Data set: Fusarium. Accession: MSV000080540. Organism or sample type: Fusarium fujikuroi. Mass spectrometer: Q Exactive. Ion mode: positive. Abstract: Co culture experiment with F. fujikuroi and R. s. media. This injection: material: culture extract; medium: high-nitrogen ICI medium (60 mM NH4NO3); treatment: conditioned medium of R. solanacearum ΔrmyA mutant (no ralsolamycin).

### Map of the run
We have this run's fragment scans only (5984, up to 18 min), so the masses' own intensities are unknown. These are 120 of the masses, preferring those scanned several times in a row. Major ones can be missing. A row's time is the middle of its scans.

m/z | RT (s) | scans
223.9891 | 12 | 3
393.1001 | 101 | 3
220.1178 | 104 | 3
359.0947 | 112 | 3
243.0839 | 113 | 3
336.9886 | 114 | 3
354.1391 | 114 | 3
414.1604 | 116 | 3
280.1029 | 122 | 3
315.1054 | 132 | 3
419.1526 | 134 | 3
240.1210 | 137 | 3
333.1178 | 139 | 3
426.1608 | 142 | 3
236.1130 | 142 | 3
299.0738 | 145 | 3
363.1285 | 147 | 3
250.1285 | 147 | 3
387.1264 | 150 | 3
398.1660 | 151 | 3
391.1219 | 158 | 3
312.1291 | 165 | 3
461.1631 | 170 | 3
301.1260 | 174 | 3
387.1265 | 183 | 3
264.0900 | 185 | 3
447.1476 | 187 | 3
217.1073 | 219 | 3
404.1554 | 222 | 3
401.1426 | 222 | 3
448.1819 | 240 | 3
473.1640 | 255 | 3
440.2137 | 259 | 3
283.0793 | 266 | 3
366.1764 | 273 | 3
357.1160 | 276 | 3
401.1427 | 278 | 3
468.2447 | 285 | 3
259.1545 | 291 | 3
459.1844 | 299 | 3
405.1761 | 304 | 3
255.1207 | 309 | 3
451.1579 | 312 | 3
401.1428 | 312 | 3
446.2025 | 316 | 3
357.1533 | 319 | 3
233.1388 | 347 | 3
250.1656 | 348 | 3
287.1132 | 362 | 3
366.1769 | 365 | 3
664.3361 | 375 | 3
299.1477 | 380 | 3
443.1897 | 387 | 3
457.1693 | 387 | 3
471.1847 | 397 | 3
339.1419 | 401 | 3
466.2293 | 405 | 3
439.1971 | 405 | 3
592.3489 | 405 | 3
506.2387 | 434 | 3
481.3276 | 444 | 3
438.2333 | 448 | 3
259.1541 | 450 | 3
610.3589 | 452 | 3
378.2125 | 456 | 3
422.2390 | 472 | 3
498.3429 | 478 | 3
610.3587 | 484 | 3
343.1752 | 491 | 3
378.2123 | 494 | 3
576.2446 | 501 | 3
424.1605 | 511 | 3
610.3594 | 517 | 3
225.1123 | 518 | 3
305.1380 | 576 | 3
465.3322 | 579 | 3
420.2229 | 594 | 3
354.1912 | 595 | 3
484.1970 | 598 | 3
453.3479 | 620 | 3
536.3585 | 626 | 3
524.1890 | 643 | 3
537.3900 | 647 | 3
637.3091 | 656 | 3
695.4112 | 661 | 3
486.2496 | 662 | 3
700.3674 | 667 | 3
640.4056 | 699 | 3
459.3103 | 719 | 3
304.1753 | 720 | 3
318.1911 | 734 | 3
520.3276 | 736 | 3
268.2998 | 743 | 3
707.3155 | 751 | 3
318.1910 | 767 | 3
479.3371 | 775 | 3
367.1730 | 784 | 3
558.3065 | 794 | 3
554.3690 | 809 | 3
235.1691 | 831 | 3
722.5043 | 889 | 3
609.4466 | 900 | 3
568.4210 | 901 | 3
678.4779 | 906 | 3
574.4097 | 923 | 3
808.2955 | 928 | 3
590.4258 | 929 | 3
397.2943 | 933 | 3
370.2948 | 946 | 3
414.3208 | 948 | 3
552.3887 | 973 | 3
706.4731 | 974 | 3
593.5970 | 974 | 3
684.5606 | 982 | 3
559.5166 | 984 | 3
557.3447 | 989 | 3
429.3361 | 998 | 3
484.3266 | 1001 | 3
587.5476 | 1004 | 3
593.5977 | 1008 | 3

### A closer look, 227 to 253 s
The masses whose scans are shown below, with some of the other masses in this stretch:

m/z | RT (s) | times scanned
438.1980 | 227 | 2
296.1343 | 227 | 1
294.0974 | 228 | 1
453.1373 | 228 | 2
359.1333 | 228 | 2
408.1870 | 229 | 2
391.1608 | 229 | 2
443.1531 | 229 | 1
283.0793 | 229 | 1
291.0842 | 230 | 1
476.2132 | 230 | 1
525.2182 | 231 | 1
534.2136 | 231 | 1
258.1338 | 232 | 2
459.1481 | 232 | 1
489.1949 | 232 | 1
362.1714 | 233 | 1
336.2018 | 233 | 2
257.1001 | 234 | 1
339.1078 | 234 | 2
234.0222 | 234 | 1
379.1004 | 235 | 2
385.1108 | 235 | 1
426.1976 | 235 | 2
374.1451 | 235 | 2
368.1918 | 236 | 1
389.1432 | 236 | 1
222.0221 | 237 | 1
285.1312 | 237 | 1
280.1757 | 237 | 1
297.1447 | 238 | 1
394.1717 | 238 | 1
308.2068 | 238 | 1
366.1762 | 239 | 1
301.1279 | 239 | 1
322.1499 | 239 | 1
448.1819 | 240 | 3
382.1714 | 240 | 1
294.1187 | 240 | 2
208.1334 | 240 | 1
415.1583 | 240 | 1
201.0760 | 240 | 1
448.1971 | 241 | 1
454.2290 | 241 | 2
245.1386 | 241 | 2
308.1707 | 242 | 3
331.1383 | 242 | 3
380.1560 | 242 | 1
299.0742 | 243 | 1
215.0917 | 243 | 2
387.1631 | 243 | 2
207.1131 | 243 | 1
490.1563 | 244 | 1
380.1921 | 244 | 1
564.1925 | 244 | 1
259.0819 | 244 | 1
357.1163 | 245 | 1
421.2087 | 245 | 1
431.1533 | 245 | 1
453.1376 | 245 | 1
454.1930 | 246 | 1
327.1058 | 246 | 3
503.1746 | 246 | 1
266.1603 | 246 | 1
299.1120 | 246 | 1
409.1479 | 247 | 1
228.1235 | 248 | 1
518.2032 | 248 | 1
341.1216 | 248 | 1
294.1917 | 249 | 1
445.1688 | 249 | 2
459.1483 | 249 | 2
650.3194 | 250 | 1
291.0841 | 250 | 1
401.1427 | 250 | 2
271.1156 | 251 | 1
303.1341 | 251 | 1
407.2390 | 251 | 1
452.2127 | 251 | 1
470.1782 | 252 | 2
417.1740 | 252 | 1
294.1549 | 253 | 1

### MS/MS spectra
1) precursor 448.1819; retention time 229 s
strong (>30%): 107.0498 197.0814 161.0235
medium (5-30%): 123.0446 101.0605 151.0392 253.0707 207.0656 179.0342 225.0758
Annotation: Low-mass fragments fit 107.0498 C7H7O+, 101.0605 C5H9O2+.

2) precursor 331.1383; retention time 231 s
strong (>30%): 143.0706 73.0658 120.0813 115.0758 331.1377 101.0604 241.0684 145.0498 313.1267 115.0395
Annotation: Low-mass fragments fit 120.0813 C8H10N+, 115.0395 C5H7O3+, 101.0604 C5H9O2+, 73.0658 C4H9O+. Often a marker: 120.0813 (phenylalanine immonium); isomers are possible.

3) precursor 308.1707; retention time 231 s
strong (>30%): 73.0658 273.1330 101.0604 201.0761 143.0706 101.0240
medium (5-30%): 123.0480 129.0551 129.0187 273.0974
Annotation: Low-mass fragments fit 101.0604 C5H9O2+, 101.0240 C4H5O3+, 73.0658 C4H9O+. Tentative formulas, best first: C13H26NO7+ 0.47.

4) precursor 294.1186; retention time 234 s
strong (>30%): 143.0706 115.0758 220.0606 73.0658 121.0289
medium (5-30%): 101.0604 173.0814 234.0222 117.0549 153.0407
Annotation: Low-mass fragments fit 117.0549 C5H9O3+, 101.0604 C5H9O2+, 73.0658 C4H9O+.

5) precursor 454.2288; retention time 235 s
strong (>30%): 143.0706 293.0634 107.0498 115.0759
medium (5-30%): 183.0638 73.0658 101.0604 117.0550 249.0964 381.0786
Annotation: Low-mass fragments fit 117.0550 C5H9O3+, 101.0604 C5H9O2+, 73.0658 C4H9O+.

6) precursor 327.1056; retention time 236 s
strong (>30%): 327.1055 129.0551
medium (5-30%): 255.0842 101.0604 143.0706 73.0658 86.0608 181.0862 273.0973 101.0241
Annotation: Low-mass fragments fit 101.0604 C5H9O2+, 101.0241 C4H5O3+, 86.0608 C4H8NO+, 73.0658 C4H9O+.

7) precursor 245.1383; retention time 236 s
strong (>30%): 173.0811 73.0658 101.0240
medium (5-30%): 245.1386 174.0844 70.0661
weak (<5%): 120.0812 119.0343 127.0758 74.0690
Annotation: Tentative composition C12H21O5+.
Annotated peaks:
- m/z 73.0658 C4H9O+ (loss of C8H12O4)
- m/z 101.0240 C4H5O3+ (loss of C8H16O2)
- m/z 173.0811 C8H13O4+ (loss of C4H8O)
- m/z 245.1386 C12H21O5+ precursor

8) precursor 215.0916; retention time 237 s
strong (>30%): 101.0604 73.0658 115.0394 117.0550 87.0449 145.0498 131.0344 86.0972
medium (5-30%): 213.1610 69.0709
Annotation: Low-mass fragments fit 117.0550 C5H9O3+, 115.0394 C5H7O3+, 101.0604 C5H9O2+, 87.0449 C4H7O2+, 73.0658 C4H9O+, 69.0709 C5H9+.

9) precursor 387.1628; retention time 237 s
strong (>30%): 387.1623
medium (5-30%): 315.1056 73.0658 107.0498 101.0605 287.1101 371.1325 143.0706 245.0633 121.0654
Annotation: Low-mass fragments fit 101.0605 C5H9O2+, 73.0658 C4H9O+.

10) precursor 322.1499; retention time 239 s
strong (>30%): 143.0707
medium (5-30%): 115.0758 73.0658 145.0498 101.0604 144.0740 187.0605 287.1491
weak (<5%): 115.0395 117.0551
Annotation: Tentative composition C13H24NO8+.
Annotated peaks:
- m/z 73.0658 C4H9O+
- m/z 101.0604 C5H9O2+
- m/z 115.0395 C5H7O3+
- m/z 115.0758 C6H11O2+
- m/z 145.0498 C6H9O4+ (loss of C7H15NO4)
- m/z 187.0605 C8H11O5+ (loss of C5H13NO3)

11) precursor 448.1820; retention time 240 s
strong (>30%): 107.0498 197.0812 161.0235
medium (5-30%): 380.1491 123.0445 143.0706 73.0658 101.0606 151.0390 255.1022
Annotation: Low-mass fragments fit 107.0498 C7H7O+, 101.0606 C5H9O2+, 73.0658 C4H9O+.

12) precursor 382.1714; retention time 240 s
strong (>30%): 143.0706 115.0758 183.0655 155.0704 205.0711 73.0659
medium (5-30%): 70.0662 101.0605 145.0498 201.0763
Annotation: Low-mass fragments fit 101.0605 C5H9O2+, 73.0659 C4H9O+, 70.0662 C4H8N+. Often a marker: 70.0662 (proline immonium); isomers are possible.

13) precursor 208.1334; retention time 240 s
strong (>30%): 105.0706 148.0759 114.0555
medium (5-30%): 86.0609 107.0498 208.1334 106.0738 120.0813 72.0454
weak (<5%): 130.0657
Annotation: Composition C12H18NO2+; not identified further.
Annotated peaks:
- m/z 72.0454 C3H6NO+ (loss of C9H12O)
- m/z 86.0609 C4H8NO+ (loss of C8H10O)
- m/z 105.0706 C8H9+ (loss of C4H9NO2)
- m/z 107.0498 C7H7O+ (loss of C5H11NO)
- m/z 114.0555 C5H8NO2+ (loss of C7H10)
- m/z 120.0813 C8H10N+ (loss of C4H8O2)
- m/z 148.0759 C9H10NO+ (loss of C3H8O)
- m/z 208.1334 C12H18NO2+ precursor

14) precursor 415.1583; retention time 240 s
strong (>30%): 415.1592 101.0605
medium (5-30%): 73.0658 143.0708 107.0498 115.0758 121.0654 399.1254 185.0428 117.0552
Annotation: Low-mass fragments fit 117.0552 C5H9O3+, 107.0498 C7H7O+, 101.0605 C5H9O2+, 73.0658 C4H9O+.

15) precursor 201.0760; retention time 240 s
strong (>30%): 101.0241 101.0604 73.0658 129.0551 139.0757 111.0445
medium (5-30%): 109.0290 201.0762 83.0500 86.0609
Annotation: Tentative composition C9H13O5+.
Annotated peaks:
- m/z 73.0658 C4H9O+ (loss of C5H4O4)
- m/z 83.0500 C5H7O+ (loss of C4H6O4)
- m/z 101.0241 C4H5O3+ (loss of C5H8O2)
- m/z 101.0604 C5H9O2+ (loss of C4H4O3)
- m/z 109.0290 C6H5O2+ (loss of C3H8O3)
- m/z 111.0445 C6H7O2+ (loss of C3H6O3)
- m/z 129.0551 C6H9O3+ (loss of C3H4O2)
- m/z 139.0757 C8H11O2+ (loss of CH2O3)
- m/z 201.0762 C9H13O5+ precursor

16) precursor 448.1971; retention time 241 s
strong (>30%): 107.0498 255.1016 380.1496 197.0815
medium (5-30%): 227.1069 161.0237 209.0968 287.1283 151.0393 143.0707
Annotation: C23H30NO8+; most likely C23H29NO8 as [M+H]+. No structure assigned.
Annotated peaks:
- m/z 107.0498 C7H7O+
- m/z 151.0393 C8H7O3+
- m/z 161.0237 C9H5O3+
- m/z 197.0815 C10H13O4+
- m/z 209.0968 C15H13O+
- m/z 227.1069 C15H15O2+
- m/z 255.1016 C16H15O3+ (loss of C7H15NO5)
- m/z 287.1283 C17H19O4+ (loss of C6H11NO4)
- m/z 380.1496 C22H22NO5+

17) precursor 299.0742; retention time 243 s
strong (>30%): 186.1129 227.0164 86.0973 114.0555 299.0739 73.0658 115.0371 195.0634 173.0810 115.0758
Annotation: Low-mass fragments fit 114.0555 C5H8NO2+, 86.0973 C5H12N+, 73.0658 C4H9O+. Often a marker: 86.0973 (leucine or isoleucine immonium); isomers are possible.

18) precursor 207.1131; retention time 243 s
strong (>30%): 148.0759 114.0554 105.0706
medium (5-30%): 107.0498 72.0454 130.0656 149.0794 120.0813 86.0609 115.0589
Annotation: [M+H]+ of C11H14N2O2; best candidate, uncertain: N-Acetylkynuramine, CC(=O)NCCC(=O)c1ccccc1N.
Annotated peaks:
- m/z 72.0454 C3H6NO+ (loss of C8H9NO)
- m/z 86.0609 C4H8NO+ (loss of C7H7NO)
- m/z 105.0706 C8H9+ (loss of C3H6N2O2)
- m/z 107.0498 C7H7O+ (loss of C4H8N2O)
- m/z 114.0554 C5H8NO2+ (loss of C6H7N)
- m/z 120.0813 C8H10N+ (loss of C3H5NO2)
- m/z 130.0656 C9H8N+ (loss of C2H7NO2)
- m/z 148.0759 C9H10NO+ (loss of C2H5NO)
Ranked candidates for C11H14N2O2 [M+H]+:
- 0.62 N-Acetylkynuramine, CC(=O)NCCC(=O)c1ccccc1N
- 0.38 other

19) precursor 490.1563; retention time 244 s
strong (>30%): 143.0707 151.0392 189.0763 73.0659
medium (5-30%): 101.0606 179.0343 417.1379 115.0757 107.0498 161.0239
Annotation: Low-mass fragments fit 107.0498 C7H7O+, 101.0606 C5H9O2+, 73.0659 C4H9O+.

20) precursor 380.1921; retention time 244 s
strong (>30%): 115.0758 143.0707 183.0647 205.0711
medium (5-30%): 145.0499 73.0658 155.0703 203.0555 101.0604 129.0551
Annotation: C16H30NO9+; most likely C16H26O9 as [M+NH4]+. No structure assigned. A better scan would help confirm this.
Annotated peaks:
- m/z 73.0658 C4H9O+
- m/z 101.0604 C5H9O2+
- m/z 115.0758 C6H11O2+
- m/z 129.0551 C6H9O3+
- m/z 145.0499 C6H9O4+
- m/z 155.0703 C8H11O3+
- m/z 203.0555 C8H11O6+ (loss of C8H19NO3)
- m/z 205.0711 C8H13O6+ (loss of C8H17NO3)

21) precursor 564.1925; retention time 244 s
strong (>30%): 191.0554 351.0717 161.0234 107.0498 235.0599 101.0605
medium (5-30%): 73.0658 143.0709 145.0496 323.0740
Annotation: Low-mass fragments fit 101.0605 C5H9O2+, 73.0658 C4H9O+.

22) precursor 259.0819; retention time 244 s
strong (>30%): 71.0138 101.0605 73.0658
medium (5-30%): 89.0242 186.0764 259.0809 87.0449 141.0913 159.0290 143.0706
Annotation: Tentative formulas, best first: C11H15O7+ 0.57; C12H11N4O3+ 0.39. The first would be C11H14O7 as [M+H]+. Under C11H15O7+: assigned product ions: 159.0290 C6H7O5+, 141.0913 C8H13O2+, 101.0605 C5H9O2+, 89.0242 C3H5O3+, 87.0449 C4H7O2+, 73.0658 C4H9O+, 71.0138 C3H3O2+.

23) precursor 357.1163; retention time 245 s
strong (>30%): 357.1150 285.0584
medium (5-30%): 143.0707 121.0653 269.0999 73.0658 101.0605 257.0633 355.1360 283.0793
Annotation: Low-mass fragments fit 101.0605 C5H9O2+, 73.0658 C4H9O+.

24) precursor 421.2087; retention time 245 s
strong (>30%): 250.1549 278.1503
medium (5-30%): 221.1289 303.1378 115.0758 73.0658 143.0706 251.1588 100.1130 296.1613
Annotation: Low-mass fragments fit 100.1130 C6H14N+, 73.0658 C4H9O+.

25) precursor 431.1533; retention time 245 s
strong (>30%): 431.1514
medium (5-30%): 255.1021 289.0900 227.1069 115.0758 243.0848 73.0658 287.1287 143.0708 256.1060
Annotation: Low-mass fragments fit 73.0658 C4H9O+.

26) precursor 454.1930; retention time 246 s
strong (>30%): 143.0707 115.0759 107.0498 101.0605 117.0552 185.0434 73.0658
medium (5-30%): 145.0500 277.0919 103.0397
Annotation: Low-mass fragments fit 117.0552 C5H9O3+, 107.0498 C7H7O+, 103.0397 C4H7O3+, 101.0605 C5H9O2+, 73.0658 C4H9O+.

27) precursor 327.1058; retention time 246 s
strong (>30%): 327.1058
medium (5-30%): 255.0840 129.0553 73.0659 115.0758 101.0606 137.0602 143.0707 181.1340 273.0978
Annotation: Low-mass fragments fit 101.0606 C5H9O2+, 73.0659 C4H9O+.

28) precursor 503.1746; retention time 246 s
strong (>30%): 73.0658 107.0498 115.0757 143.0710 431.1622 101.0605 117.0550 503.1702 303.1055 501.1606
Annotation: Low-mass fragments fit 117.0550 C5H9O3+, 101.0605 C5H9O2+, 73.0658 C4H9O+.

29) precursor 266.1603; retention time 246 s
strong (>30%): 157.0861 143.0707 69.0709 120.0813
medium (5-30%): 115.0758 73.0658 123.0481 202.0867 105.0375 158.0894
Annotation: Low-mass fragments fit 73.0658 C4H9O+, 69.0709 C5H9+. Tentative formulas, best first: C11H24NO6+ 0.41.

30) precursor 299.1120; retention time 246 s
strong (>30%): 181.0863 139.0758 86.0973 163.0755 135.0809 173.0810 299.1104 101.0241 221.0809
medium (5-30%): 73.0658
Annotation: Low-mass fragments fit 101.0241 C4H5O3+, 86.0973 C5H12N+, 73.0658 C4H9O+. Often a marker: 86.0973 (leucine or isoleucine immonium); isomers are possible.

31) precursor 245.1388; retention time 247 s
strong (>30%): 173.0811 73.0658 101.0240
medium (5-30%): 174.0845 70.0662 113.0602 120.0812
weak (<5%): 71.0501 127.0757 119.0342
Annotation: Tentative composition C12H21O5+.
Annotated peaks:
- m/z 71.0501 C4H7O+ (loss of C8H14O4)
- m/z 73.0658 C4H9O+ (loss of C8H12O4)
- m/z 101.0240 C4H5O3+ (loss of C8H16O2)
- m/z 113.0602 C6H9O2+ (loss of C6H12O3)
- m/z 173.0811 C8H13O4+ (loss of C4H8O)

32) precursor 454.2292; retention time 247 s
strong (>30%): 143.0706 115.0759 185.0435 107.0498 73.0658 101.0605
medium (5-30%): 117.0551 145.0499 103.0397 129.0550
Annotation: Low-mass fragments fit 117.0551 C5H9O3+, 107.0498 C7H7O+, 103.0397 C4H7O3+, 101.0605 C5H9O2+, 73.0658 C4H9O+.

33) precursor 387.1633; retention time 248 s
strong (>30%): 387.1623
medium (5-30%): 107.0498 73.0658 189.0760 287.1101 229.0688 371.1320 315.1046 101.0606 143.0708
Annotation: Low-mass fragments fit 101.0606 C5H9O2+, 73.0658 C4H9O+.

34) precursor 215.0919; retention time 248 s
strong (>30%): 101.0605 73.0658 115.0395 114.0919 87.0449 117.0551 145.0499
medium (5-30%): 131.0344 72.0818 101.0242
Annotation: Tentative composition C10H15O5+. A better scan would help confirm this.
Annotated peaks:
- m/z 73.0658 C4H9O+ (loss of C6H6O4)
- m/z 87.0449 C4H7O2+ (loss of C6H8O3)
- m/z 101.0242 C4H5O3+ (loss of C6H10O2)
- m/z 101.0605 C5H9O2+ (loss of C5H6O3)
- m/z 115.0395 C5H7O3+ (loss of C5H8O2)
- m/z 117.0551 C5H9O3+ (loss of C5H6O2)
- m/z 131.0344 C5H7O4+ (loss of C5H8O)
- m/z 145.0499 C6H9O4+ (loss of C4H6O)

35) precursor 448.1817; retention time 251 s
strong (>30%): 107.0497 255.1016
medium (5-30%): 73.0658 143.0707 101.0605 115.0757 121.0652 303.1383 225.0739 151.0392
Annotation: Low-mass fragments fit 101.0605 C5H9O2+, 73.0658 C4H9O+.

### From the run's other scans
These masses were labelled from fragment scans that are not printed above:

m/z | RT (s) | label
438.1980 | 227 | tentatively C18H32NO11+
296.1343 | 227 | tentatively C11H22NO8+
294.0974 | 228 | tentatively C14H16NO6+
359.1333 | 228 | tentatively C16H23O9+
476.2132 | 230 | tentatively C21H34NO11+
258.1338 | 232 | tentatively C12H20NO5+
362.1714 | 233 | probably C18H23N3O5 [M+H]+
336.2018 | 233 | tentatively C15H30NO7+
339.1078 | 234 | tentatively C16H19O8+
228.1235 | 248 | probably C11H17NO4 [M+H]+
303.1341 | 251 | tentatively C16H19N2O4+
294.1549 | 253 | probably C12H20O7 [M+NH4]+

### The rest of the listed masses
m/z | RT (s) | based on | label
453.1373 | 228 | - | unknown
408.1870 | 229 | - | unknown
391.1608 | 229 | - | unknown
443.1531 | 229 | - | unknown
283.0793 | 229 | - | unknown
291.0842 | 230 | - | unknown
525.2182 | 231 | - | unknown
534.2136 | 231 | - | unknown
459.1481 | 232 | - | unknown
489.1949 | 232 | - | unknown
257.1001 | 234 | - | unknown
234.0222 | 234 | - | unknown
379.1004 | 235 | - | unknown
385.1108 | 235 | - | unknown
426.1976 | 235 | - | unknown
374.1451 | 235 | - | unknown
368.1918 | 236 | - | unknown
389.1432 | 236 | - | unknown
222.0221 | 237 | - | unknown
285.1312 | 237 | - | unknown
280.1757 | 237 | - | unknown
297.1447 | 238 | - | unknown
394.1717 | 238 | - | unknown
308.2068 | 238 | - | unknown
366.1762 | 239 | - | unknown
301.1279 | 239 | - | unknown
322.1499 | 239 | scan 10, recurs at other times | tentatively C13H24NO8+ (perhaps background, or a peak's tail)
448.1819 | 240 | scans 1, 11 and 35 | unknown
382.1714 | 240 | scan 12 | unknown
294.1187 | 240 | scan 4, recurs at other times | unknown (perhaps background, or a peak's tail)
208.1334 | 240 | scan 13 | C12H18NO2+
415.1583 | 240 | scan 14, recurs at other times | unknown (perhaps background, or a peak's tail)
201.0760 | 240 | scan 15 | tentatively C9H13O5+
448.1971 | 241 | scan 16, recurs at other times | probably C23H29NO8 [M+H]+ (perhaps background, or a peak's tail)
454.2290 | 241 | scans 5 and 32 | unknown
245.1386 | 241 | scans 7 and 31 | tentatively C12H21O5+
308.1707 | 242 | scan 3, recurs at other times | unknown (perhaps background, or a peak's tail)
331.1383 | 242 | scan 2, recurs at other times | unknown (perhaps background, or a peak's tail)
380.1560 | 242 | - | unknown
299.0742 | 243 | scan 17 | unknown
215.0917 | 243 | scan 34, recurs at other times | tentatively C10H15O5+ (perhaps background, or a peak's tail)
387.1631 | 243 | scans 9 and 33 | unknown
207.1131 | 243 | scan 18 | tentatively N-Acetylkynuramine, C11H14N2O2 [M+H]+
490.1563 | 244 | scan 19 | unknown
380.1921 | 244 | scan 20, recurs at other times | probably C16H26O9 [M+NH4]+ (perhaps background, or a peak's tail)
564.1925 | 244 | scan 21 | unknown
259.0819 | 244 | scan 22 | unknown
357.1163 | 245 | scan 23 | unknown
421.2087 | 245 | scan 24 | unknown
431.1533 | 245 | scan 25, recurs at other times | unknown (perhaps background, or a peak's tail)
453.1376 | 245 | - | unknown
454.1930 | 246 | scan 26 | unknown
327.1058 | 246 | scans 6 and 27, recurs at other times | unknown (perhaps background, or a peak's tail)
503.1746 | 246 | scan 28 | unknown
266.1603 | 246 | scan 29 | unknown
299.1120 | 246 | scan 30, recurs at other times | unknown (perhaps background, or a peak's tail)
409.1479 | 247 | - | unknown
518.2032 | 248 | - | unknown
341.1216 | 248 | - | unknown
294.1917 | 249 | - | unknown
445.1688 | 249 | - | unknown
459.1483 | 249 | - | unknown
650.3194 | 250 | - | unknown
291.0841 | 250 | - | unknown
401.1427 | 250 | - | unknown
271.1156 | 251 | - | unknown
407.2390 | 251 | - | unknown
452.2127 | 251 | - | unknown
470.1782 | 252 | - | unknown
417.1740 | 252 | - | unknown